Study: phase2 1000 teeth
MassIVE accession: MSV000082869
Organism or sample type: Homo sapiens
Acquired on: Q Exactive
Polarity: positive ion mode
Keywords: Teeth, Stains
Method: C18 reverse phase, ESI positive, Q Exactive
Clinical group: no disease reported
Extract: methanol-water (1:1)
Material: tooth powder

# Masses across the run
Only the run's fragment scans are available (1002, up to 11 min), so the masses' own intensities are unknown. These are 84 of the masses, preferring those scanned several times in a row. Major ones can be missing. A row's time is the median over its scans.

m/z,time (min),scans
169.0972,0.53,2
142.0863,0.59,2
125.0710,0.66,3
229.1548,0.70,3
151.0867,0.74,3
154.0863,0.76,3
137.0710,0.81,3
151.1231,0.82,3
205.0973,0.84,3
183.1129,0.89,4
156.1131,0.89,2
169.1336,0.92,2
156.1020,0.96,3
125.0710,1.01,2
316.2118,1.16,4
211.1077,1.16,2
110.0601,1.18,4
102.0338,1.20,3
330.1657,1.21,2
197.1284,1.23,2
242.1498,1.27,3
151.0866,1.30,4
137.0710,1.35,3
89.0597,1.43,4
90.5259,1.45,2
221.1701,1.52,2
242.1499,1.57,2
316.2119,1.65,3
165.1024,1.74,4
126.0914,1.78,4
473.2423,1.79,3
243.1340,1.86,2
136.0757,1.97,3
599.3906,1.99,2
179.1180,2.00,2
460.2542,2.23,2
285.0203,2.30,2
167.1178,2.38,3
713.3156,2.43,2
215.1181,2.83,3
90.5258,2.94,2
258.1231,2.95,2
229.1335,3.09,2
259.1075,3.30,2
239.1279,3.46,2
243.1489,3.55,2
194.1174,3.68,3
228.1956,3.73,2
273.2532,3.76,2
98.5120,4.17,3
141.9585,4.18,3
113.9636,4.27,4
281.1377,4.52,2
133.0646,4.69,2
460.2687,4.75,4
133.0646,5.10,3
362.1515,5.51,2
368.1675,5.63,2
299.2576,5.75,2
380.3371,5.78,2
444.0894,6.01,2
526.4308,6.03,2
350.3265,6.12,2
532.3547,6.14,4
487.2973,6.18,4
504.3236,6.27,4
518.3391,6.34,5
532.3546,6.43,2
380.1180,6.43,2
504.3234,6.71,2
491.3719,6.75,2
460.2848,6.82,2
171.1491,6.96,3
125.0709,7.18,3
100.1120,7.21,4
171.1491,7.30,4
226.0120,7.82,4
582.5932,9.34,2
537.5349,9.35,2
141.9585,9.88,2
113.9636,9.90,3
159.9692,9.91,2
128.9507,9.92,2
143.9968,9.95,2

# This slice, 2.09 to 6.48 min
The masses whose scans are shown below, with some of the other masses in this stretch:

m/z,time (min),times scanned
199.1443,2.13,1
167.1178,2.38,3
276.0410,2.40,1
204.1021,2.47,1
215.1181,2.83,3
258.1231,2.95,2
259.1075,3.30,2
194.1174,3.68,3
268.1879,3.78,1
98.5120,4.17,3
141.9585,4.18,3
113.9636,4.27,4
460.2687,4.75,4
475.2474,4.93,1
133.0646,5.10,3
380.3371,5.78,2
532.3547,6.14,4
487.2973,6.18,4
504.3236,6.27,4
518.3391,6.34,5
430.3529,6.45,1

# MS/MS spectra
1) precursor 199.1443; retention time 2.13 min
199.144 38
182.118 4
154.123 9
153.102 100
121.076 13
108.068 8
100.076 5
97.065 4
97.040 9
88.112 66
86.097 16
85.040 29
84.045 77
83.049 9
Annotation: Ion C10H19N2O2+, likely [M+H]+ of C10H18N2O2; structure open. Estimated probability 0.72. Likely class: Carboxylic acids and derivatives.
Chance of each structure for C10H18N2O2 [M+H]+: 0.06 N-(3-methylbutyl)-5-oxopyrrolidine-2-carboxamide, CC(C)CCNC(=O)C1CCC(=O)N1 (in silico); 0.05 CCC(C)CNC(=O)C1CCC(=O)N1 (in silico); 0.89 other
Peak formulas, by exact mass: 83.049: C5H7O+; 84.045: C4H6NO+; 85.040: C3H5N2O+; 86.097: C5H12N+; 88.112: C5H14N+; 97.040: C4H5N2O+; 97.065: C6H9O+; 100.076: C5H10NO+; 121.076: C7H9N2+; 153.102: C8H13N2O+; 154.123: C9H16NO+; 182.118: C10H16NO2+; 199.144: precursor

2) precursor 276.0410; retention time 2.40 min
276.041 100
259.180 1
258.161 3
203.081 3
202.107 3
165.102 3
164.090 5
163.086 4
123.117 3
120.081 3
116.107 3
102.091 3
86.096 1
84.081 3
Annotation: Ion formula C10H11N3NaO3S+; adduct and structure open. This ion alone may not settle the call.

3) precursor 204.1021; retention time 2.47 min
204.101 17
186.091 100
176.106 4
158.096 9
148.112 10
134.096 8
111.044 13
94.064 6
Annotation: Ion C12H14NO2+, likely [M+H]+ of C12H13NO2; structure open. Estimated probability 0.85.
Peak formulas, by exact mass: 111.044: C6H7O2+; 134.096: C9H12N+; 148.112: C10H14N+; 158.096: C11H12N+; 176.106: C11H14NO+; 186.091: C12H12NO+; 204.101: precursor

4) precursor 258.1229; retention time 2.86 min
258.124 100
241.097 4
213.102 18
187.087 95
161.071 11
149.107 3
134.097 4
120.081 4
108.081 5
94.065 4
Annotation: Ion C14H16N3O2+, likely [M+H]+ of C14H15N3O2; structure open. Estimated probability 0.76.
Peak formulas, by exact mass: 108.081: C7H10N+; 120.081: C8H10N+; 134.097: C9H12N+; 161.071: C9H9N2O+; 187.087: C11H11N2O+; 213.102: C13H13N2O+; 241.097: C14H13N2O2+; 258.124: precursor

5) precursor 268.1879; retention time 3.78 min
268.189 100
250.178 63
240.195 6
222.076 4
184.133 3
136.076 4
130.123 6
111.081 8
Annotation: Losses from the precursor: H2O to 250.178. By mass alone: 130.123 C7H16NO+. Formula candidates: C13H27NNaO3+, score 0.42.

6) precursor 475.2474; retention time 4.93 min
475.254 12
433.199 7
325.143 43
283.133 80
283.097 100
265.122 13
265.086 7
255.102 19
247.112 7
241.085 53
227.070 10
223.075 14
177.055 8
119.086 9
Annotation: Formula candidates: C30H35O5+, score 0.86. If C30H35O5+: fragments: 325.143 C20H21O4+, 283.133 C18H19O3+, 283.097 C17H15O4+, 265.122 C18H17O2+, 265.086 C17H13O3+, 255.102 C16H15O3+, 247.112 C18H15O+, 241.085 C15H13O3+, 227.070 C14H11O3+, 223.075 C15H11O2+, 177.055 C10H9O3+, 119.086 C9H11+.

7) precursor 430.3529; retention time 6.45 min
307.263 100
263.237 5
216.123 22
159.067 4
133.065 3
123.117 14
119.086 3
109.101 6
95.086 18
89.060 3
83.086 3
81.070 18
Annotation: Ion formula C24H48NO5+; adduct and structure open. Much of the strong signal is not assigned to this ion.

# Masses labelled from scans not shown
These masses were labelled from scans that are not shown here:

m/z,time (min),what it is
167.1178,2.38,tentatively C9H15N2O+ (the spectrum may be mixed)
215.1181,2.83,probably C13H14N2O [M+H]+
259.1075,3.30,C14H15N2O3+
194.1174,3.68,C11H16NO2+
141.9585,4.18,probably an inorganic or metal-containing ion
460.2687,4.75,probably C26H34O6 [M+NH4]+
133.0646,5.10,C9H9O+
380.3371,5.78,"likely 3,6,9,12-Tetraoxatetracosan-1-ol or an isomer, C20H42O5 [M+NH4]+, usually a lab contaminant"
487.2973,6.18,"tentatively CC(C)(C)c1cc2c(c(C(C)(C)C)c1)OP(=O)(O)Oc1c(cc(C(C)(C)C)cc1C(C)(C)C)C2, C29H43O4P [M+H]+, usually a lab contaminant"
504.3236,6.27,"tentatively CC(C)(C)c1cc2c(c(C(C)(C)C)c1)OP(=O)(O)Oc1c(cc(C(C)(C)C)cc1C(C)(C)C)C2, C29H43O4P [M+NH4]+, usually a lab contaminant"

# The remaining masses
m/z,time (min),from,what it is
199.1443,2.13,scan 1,probably C10H18N2O2 [M+H]+
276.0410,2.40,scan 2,probably C10H11N3NaO3S+
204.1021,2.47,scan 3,probably C12H13NO2 [M+H]+
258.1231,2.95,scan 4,probably C14H15N3O2 [M+H]+
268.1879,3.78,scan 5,not assigned
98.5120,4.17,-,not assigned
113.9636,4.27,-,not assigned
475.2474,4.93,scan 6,not assigned
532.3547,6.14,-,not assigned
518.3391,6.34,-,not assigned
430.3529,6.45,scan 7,"probably C24H48NO5+ (the spectrum may be mixed), in a PEG-type series, so probably a contaminant"